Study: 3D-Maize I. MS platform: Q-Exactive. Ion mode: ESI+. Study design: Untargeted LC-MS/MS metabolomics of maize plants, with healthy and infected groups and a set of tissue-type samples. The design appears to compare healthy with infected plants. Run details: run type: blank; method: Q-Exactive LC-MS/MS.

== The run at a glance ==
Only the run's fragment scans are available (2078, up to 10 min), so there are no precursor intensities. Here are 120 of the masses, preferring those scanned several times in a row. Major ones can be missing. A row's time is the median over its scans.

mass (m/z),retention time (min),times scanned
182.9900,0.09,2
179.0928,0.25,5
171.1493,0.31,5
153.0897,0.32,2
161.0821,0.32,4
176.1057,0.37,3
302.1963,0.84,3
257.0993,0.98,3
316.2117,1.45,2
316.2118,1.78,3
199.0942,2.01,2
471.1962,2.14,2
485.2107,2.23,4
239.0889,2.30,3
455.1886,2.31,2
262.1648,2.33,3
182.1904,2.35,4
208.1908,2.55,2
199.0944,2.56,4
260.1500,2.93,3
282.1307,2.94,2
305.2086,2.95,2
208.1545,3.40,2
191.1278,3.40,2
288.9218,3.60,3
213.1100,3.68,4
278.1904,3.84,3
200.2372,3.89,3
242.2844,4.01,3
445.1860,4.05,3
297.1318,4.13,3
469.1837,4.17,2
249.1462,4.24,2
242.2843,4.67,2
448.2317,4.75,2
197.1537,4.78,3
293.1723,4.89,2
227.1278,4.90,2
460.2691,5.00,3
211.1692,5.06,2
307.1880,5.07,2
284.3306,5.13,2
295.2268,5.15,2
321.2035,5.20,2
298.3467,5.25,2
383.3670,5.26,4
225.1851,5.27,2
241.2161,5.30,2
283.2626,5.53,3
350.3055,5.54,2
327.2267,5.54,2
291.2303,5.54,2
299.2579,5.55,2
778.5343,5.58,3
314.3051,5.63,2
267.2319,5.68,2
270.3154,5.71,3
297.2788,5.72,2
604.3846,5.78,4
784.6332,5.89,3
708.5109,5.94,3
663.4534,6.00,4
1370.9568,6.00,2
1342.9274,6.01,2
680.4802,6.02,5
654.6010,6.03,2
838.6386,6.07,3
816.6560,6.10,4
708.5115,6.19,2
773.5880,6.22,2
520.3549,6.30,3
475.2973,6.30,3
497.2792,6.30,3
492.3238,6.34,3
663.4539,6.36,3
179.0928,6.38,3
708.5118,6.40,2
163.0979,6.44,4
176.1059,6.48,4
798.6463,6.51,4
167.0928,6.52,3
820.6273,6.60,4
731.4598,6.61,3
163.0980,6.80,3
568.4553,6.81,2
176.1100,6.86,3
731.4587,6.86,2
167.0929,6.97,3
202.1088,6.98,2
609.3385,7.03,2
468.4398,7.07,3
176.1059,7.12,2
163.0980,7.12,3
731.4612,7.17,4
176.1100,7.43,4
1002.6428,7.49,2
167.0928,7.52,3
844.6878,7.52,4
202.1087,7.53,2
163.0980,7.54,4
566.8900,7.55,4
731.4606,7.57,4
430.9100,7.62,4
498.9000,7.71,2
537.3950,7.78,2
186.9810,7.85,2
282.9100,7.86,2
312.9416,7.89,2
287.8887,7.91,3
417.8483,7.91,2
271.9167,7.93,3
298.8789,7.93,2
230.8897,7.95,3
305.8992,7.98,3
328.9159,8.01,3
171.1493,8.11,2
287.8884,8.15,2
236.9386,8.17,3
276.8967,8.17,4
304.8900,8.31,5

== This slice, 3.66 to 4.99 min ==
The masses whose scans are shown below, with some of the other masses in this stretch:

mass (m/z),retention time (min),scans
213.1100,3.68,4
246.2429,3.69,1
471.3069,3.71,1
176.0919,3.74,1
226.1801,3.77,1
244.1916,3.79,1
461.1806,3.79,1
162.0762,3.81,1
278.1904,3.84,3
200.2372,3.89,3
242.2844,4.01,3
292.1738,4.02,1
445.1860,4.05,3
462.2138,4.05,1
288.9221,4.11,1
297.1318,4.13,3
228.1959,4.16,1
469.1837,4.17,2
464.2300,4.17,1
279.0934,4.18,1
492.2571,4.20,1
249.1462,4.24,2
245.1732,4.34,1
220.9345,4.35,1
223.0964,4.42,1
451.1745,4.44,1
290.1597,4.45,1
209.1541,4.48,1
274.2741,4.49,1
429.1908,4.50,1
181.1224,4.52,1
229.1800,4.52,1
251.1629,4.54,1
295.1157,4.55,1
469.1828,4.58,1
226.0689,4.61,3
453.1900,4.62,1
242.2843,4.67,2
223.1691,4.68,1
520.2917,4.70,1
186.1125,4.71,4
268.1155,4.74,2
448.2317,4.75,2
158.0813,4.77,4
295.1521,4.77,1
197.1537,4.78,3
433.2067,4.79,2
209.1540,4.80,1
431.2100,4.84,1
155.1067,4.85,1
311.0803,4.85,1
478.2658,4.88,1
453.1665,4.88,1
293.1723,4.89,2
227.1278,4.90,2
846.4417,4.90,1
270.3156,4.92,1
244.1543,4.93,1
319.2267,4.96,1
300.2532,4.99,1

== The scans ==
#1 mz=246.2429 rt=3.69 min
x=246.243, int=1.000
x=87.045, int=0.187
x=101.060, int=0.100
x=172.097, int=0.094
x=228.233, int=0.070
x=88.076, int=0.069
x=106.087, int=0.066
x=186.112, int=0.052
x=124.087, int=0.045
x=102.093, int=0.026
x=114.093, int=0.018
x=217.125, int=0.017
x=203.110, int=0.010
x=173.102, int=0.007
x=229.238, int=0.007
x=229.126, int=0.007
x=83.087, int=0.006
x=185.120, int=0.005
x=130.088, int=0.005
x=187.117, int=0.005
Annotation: Ion formula C14H32NO2+; adduct and structure open. (p = 0.97). Likely class: Fatty Acyls.
Peak formulas, by exact mass:
  87.045 C4H7O2+
  101.060 C5H9O2+
  228.233 C14H30NO+
  246.243 precursor

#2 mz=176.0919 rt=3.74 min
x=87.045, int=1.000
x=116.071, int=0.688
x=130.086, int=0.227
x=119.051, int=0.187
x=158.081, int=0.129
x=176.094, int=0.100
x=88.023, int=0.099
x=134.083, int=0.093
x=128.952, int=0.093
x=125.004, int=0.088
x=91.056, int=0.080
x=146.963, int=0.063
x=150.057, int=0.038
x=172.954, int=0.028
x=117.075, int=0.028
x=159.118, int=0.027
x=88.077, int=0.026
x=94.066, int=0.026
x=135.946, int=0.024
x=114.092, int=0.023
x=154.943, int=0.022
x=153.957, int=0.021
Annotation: Ion C7H14NO4+, likely [M+H]+ of C7H13NO4; structure open. (p = 0.99). Likely class: Carboxylic acids and derivatives.
Peak formulas, by exact mass:
  87.045 C4H7O2+
  116.071 C5H10NO2+
  130.086 C6H12NO2+
  158.081 C7H12NO3+
  176.094 precursor

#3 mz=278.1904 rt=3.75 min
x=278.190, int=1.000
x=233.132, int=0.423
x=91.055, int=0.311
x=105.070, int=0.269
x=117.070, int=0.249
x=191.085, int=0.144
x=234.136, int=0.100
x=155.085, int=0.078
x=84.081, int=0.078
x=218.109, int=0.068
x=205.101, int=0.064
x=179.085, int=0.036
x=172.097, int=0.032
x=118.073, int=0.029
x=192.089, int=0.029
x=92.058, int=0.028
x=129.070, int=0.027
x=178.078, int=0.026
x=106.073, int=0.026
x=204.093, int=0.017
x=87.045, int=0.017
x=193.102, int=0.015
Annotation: Ion formula C20H24N+; adduct and structure open. (p = 1.00). Likely class: Dibenzocycloheptenes.
Peak formulas, by exact mass:
  84.081 C5H10N+
  91.055 C7H7+
  105.070 C8H9+
  117.070 C9H9+
  129.070 C10H9+
  155.085 C12H11+
  179.085 C14H11+
  191.085 C15H11+
  205.101 C16H13+
  218.109 C17H14+•
  233.132 C18H17+
  278.190 precursor

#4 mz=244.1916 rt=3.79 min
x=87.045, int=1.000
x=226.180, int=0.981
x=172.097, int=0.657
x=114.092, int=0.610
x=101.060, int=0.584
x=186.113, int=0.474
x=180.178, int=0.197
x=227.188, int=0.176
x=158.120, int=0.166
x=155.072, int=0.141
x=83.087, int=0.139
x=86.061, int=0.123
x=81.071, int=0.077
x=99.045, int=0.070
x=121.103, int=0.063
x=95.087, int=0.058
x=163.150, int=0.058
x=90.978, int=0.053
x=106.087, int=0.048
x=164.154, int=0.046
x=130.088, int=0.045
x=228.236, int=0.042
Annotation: Ion formula C13H26NO3+; adduct and structure open. (p = 0.99).
Peak formulas, by exact mass:
  81.071 C6H9+
  83.087 C6H11+
  86.061 C4H8NO+
  87.045 C4H7O2+
  95.087 C7H11+
  99.045 C5H7O2+
  101.060 C5H9O2+
  106.087 C4H12NO2+
  114.092 C6H12NO+
  130.088 C6H12NO2+
  163.150 C12H19+
  172.097 C8H14NO3+
  186.113 C9H16NO3+
  226.180 C13H24NO2+

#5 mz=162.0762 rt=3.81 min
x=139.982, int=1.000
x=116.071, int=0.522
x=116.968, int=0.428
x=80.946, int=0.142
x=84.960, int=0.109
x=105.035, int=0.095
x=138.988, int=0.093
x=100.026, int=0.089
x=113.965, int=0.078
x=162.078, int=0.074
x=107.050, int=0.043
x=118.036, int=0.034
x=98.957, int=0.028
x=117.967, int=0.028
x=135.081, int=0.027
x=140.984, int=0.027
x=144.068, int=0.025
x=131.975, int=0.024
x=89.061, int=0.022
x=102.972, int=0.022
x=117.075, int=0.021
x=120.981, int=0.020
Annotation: Ion C6H12NO4+, likely [M+H]+ of C6H11NO4; structure open. Much of the strong signal is not assigned to this ion.

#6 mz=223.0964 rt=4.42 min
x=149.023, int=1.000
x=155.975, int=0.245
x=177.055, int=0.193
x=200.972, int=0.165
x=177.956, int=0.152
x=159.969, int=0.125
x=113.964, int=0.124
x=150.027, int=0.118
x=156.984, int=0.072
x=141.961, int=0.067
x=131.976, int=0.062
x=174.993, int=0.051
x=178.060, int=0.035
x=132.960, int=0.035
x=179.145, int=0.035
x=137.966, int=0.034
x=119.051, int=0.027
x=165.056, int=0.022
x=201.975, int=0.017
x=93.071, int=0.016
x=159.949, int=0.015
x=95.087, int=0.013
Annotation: Best structure, with high confidence: Diethyl phthalate, CCOC(=O)c1ccccc1C(=O)OCC (C12H14O4, [M+H]+). (p = 0.94).
Peak formulas, by exact mass:
  149.023 C8H5O3+
  177.055 C10H9O3+
Possible structures for C12H14O4 [M+H]+ (probability):
  Diethyl phthalate, CCOC(=O)c1ccccc1C(=O)OCC, p=94%
  none of these, p=6%

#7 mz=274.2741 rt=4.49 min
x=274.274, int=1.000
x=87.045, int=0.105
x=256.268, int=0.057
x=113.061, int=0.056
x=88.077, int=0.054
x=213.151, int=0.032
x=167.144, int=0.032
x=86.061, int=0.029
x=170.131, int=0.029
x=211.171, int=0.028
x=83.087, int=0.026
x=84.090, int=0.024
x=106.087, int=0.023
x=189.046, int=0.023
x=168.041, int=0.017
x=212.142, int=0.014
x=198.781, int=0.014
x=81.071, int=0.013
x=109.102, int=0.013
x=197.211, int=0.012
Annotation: Ion formula C16H36NO2+; adduct and structure open.

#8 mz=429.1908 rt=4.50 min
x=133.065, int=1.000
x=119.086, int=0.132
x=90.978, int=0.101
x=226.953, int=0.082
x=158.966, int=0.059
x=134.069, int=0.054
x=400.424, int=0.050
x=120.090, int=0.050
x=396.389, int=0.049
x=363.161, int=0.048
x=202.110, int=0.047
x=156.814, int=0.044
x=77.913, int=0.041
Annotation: Tentative composition C24H29O7+. (p = 0.66).
Peak formulas, by exact mass:
  119.086 C9H11+
  133.065 C9H9O+
  363.161 C23H23O4+

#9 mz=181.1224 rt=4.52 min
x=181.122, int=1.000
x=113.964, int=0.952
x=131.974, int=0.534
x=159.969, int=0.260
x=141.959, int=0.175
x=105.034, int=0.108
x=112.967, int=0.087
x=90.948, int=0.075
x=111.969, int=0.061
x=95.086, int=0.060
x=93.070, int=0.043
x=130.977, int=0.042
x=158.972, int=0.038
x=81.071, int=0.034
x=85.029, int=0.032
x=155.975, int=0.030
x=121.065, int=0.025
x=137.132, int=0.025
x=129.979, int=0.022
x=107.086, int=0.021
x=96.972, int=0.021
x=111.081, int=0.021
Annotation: Ion formula C11H17O2+; adduct and structure open. This scan alone may not settle the call. Much of the strong signal is not assigned to this ion.

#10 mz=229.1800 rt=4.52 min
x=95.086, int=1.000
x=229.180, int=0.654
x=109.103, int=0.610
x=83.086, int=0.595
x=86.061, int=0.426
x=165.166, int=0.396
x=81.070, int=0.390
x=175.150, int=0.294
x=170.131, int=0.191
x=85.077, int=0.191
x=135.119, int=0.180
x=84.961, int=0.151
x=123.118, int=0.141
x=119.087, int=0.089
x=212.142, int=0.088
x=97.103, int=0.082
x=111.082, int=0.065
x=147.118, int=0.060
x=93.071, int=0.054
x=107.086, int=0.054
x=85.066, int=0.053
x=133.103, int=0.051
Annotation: Ion C13H25O3+, likely [M+H]+ of C13H24O3; structure open. (p = 0.96).
Peak formulas, by exact mass:
  81.070 C6H9+
  83.086 C6H11+
  93.071 C7H9+
  95.086 C7H11+
  107.086 C8H11+
  111.082 C7H11O+
  119.087 C9H11+
  123.118 C9H15+
  229.180 precursor
Possible structures for C13H24O3 [M+H]+ (probability):
  12-keto tridecanoic acid, CC(=O)CCCCCCCCCCC(=O)O, p=19%
  none of these, p=81%

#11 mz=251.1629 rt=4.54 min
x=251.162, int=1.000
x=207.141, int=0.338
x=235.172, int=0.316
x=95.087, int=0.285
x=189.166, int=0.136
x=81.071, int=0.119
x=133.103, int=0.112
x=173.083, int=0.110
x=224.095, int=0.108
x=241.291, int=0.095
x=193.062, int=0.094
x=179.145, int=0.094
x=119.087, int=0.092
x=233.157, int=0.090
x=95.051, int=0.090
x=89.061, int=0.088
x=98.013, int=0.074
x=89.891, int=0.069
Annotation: Elutes with scan 10, and together they fit one molecule, C13H24O3, as [M+H]+ there and [M+Na]+ here. From this scan alone: Low-mass fragments fit 95.087 C7H11+, 89.061 C4H9O2+. Commonly read as 89.061 (polyethylene glycol unit), though other structures fit.

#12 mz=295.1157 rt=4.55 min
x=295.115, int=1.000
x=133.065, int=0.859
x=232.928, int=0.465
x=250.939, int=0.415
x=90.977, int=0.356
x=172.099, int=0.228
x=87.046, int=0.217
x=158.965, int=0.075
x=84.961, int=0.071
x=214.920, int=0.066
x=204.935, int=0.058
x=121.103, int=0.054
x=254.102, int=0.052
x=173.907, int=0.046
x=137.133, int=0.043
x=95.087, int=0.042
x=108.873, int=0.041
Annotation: Tentative composition C13H20NaO6+. Another ion of the same compound would help confirm this.

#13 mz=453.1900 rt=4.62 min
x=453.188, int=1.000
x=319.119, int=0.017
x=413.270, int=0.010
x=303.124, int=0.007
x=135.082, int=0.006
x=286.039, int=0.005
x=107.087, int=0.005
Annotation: Ion C24H30NaO7+, likely [M+Na]+ of C24H30O7; structure open. This scan alone may not settle the call. (p = 0.79).
Peak formulas, by exact mass:
  107.087 C8H11+
  303.124 C17H19O5+
  319.119 C17H19O6+
  453.188 precursor

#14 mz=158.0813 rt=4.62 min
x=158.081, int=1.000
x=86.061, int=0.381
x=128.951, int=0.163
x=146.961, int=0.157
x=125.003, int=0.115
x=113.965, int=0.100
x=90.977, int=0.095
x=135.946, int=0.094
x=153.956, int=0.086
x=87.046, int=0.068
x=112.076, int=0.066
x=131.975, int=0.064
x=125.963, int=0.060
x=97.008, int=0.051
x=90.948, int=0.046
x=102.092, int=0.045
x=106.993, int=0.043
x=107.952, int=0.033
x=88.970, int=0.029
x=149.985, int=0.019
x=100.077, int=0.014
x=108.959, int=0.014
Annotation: Reads as inorganic or metal-containing ion. This scan alone may not settle the call. (p = 0.78)

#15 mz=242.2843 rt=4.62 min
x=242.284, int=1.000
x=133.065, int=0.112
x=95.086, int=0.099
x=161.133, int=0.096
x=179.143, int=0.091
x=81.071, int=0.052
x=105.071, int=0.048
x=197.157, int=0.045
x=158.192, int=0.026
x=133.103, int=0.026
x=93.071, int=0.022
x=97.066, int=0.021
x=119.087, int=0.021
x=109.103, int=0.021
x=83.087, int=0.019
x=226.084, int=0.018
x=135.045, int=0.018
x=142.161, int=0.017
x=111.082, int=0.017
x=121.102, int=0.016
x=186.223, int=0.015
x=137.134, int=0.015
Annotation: Tentative composition C16H36N+.

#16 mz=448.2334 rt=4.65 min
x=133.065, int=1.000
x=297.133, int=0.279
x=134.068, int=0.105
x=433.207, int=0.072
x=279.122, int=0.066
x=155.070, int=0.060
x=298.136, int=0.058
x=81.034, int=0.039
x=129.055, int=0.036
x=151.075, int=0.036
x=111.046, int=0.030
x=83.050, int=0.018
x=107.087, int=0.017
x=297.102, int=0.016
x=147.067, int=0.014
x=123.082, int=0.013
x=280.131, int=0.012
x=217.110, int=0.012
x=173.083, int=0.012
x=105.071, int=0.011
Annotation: Ion C24H34NO7+, likely [M+NH4]+ of C24H30O7; structure open. (p = 0.91). Likely class: Benzene and substituted derivatives.
Peak formulas, by exact mass:
  133.065 C9H9O+
  155.070 C8H11O3+
  279.122 C15H19O5+
  297.133 C15H21O6+

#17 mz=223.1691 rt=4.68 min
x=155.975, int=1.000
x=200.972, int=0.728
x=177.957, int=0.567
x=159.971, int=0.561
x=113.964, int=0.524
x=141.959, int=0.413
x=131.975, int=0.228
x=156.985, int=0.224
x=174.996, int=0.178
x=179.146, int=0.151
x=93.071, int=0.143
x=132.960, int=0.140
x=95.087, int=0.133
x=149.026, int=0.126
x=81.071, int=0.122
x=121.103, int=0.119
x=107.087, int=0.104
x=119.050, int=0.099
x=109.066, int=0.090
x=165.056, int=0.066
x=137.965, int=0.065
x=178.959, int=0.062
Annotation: Tentative composition C14H23O2+. Much of the strong signal is not assigned to this ion.

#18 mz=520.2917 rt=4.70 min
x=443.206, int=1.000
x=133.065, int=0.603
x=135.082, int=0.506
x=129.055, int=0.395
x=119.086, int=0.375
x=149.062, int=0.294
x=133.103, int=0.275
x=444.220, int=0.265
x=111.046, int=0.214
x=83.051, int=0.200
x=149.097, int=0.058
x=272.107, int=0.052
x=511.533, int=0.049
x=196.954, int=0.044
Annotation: Low-mass fragments fit 149.097 C10H13O+, 119.086 C9H11+.

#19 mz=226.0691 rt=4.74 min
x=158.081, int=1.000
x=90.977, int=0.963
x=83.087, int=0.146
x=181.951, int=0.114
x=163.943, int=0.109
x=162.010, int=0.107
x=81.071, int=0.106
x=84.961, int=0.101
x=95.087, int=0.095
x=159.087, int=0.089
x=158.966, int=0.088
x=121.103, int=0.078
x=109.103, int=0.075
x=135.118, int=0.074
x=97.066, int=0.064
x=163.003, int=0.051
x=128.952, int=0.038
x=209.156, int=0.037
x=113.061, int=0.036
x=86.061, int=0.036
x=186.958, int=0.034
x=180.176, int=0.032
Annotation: Low-mass fragments fit 97.066 C6H9O+.

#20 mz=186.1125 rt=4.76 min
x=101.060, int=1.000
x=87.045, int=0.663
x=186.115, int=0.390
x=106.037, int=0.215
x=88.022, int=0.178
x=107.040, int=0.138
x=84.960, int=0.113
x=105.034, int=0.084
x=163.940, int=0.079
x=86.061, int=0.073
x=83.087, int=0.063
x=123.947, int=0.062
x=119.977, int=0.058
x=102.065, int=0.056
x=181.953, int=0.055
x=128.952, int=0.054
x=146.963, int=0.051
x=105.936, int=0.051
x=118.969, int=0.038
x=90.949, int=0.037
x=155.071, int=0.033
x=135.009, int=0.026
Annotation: Ion formula C9H16NO3+; adduct and structure open. (p = 0.97).
Peak formulas, by exact mass:
  87.045 C4H7O2+
  101.060 C5H9O2+
  105.034 C7H5O+
  186.115 precursor

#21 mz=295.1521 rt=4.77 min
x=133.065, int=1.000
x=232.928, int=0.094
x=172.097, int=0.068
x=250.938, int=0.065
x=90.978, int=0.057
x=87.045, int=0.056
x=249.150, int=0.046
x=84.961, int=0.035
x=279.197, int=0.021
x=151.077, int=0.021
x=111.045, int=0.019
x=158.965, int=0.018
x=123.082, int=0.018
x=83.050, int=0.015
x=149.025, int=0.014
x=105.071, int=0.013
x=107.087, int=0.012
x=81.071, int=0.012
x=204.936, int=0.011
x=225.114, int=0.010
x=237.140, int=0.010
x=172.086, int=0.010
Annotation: Tentative composition C16H23O5+. The call may need more than this one scan. (p = 0.56).
Peak formulas, by exact mass:
  133.065 C9H9O+
  249.150 C15H21O3+

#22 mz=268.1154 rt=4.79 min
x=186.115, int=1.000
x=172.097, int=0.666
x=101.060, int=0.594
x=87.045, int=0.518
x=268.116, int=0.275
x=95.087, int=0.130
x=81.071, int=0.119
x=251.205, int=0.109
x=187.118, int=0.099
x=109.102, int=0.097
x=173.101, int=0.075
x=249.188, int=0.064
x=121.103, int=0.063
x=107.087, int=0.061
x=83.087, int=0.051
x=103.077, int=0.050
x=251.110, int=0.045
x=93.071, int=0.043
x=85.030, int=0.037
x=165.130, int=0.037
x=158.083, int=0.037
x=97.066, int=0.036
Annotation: Tentative composition C11H19NNaO5+. Another ion of the same compound would help confirm this. (p = 0.57).
Peak formulas, by exact mass:
  81.071 C6H9+
  83.087 C6H11+
  87.045 C4H7O2+
  93.071 C7H9+
  101.060 C5H9O2+
  107.087 C8H11+
  109.102 C8H13+
  121.103 C9H13+
  172.097 C8H14NO3+
  268.116 precursor

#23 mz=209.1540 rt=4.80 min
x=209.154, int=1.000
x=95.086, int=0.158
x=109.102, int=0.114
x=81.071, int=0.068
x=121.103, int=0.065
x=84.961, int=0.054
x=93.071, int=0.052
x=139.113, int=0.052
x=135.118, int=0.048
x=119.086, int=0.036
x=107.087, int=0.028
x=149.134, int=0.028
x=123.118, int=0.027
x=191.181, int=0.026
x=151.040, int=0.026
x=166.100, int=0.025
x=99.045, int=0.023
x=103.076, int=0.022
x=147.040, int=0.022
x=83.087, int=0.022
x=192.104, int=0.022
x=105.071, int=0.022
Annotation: Ion formula C13H21O2+; adduct and structure open. (p = 0.94).
Peak formulas, by exact mass:
  83.087 C6H11+
  93.071 C7H9+
  95.086 C7H11+
  99.045 C5H7O2+
  103.076 C5H11O2+
  107.087 C8H11+
  109.102 C8H13+
  119.086 C9H11+
  149.134 C11H17+
  166.100 C10H14O2+•
  209.154 precursor

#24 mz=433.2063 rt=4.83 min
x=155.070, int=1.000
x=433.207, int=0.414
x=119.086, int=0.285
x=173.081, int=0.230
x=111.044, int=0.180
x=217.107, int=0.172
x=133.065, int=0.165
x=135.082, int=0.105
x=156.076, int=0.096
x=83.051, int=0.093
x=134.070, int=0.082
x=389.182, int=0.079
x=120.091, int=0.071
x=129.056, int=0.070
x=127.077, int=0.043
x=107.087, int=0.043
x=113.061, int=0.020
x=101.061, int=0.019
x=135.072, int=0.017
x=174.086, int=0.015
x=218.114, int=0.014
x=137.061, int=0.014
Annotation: Ion C20H33O10+, likely [M+H]+ of C20H32O10; structure open. (p = 0.91). Likely class: Carboxylic acids and derivatives.
Peak formulas, by exact mass:
  107.087 C8H11+
  111.044 C6H7O2+
  119.086 C9H11+
  133.065 C9H9O+
  155.070 C8H11O3+
  173.081 C8H13O4+
  217.107 C10H17O5+
  389.182 C18H29O9+
  433.207 precursor
Possible structures for C20H32O10 [M+H]+ (probability):
  1,4,7,14,17,20-hexaoxacyclohexacosane-8,13,21,26-tetrone, O=C1CCCCC(=O)OCCOCCOC(=O)CCCCC(=O)OCCOCCO1, p=43%
  none of these, p=57%

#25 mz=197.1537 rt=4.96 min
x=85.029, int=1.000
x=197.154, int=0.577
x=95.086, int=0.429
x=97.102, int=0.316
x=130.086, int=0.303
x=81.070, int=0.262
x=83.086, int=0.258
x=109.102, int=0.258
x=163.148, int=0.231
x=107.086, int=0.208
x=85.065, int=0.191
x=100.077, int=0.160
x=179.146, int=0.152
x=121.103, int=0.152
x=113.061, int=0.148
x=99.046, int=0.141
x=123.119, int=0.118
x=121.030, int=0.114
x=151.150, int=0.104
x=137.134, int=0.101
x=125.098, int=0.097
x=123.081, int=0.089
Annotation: Ion formula C12H21O2+; adduct and structure open. (p = 0.99).
Peak formulas, by exact mass:
  81.070 C6H9+
  83.086 C6H11+
  85.029 C4H5O2+
  85.065 C5H9O+
  95.086 C7H11+
  97.102 C7H13+
  107.086 C8H11+
  109.102 C8H13+
  123.081 C8H11O+
  137.134 C10H17+
  197.154 precursor

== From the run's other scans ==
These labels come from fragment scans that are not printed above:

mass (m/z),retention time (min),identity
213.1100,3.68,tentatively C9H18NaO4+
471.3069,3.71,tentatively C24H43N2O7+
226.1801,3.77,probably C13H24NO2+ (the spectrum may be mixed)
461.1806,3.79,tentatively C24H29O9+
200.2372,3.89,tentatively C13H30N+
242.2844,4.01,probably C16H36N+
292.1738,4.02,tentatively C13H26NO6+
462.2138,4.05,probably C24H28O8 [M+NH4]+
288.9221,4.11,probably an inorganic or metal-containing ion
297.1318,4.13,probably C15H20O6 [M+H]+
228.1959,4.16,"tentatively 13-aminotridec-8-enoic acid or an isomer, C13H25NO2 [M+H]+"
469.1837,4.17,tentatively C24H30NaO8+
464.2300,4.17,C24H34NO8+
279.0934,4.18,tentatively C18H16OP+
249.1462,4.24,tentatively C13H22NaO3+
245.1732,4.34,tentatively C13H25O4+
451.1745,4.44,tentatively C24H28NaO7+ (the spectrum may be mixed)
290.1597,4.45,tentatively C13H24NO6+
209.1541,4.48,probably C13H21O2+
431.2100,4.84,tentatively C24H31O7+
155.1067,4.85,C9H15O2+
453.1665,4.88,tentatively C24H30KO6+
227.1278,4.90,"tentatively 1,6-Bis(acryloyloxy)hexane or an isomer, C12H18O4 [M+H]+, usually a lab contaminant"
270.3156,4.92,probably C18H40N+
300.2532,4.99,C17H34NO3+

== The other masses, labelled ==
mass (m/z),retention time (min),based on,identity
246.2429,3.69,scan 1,C14H32NO2+
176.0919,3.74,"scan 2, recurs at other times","probably C7H13NO4 [M+H]+ (perhaps background, or a peak's tail)"
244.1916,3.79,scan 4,C13H26NO3+
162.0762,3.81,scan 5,probably C6H11NO4 [M+H]+ (the spectrum may be mixed)
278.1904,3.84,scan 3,C20H24N+
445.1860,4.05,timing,probably [M+H]+ of the molecule that gives 462.2138 (C24H28O8)
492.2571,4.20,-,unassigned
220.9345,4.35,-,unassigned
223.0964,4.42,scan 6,"Diethyl phthalate, C12H14O4 [M+H]+, usually a lab contaminant"
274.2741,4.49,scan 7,probably C16H36NO2+
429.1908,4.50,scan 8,tentatively C24H29O7+
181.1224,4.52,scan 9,probably C11H17O2+ (the spectrum may be mixed)
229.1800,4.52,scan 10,probably C13H24O3 [M+H]+
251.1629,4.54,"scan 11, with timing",probably [M+Na]+ of the molecule that gives 229.1800 (C13H24O3)
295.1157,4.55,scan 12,tentatively C13H20NaO6+
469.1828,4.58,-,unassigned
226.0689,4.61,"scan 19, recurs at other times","unassigned (perhaps background, or a peak's tail)"
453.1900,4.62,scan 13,probably C24H30O7 [M+Na]+
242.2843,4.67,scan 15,tentatively C16H36N+
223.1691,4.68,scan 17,tentatively C14H23O2+ (the spectrum may be mixed)
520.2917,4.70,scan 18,unassigned
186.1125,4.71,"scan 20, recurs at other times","C9H16NO3+ (perhaps background, or a peak's tail)"
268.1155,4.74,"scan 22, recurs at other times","tentatively C11H19NNaO5+ (perhaps background, or a peak's tail)"
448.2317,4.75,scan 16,probably C24H30O7 [M+NH4]+
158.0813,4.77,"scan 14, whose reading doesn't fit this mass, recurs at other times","unassigned (perhaps background, or a peak's tail)"
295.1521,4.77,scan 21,tentatively C16H23O5+
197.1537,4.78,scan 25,C12H21O2+
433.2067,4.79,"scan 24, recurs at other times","probably C20H32O10 [M+H]+ (perhaps background, or a peak's tail)"
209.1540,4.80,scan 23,C13H21O2+
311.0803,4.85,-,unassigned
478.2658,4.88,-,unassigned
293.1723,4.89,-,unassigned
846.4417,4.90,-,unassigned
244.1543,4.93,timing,"probably [M+NH4]+ of the molecule that gives 227.1278 (tentatively 1,6-Bis(acryloyloxy)hexane or an isomer), usually a lab contaminant"
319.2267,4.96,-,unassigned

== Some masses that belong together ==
- At 4.05 min, 2 masses probably come from one molecule, C24H28O8: 462.2138 [M+NH4]+ and 445.1860 [M+H]+.
- At 4.52 min, 2 masses probably come from one molecule, C13H24O3: 229.1800 [M+H]+ and 251.1629 [M+Na]+.
- At 4.90 min, 2 masses probably come from one molecule, tentatively 1,6-Bis(acryloyloxy)hexane or an isomer (C12H18O4), usually a lab contaminant: 227.1278 [M+H]+ and 244.1543 [M+NH4]+.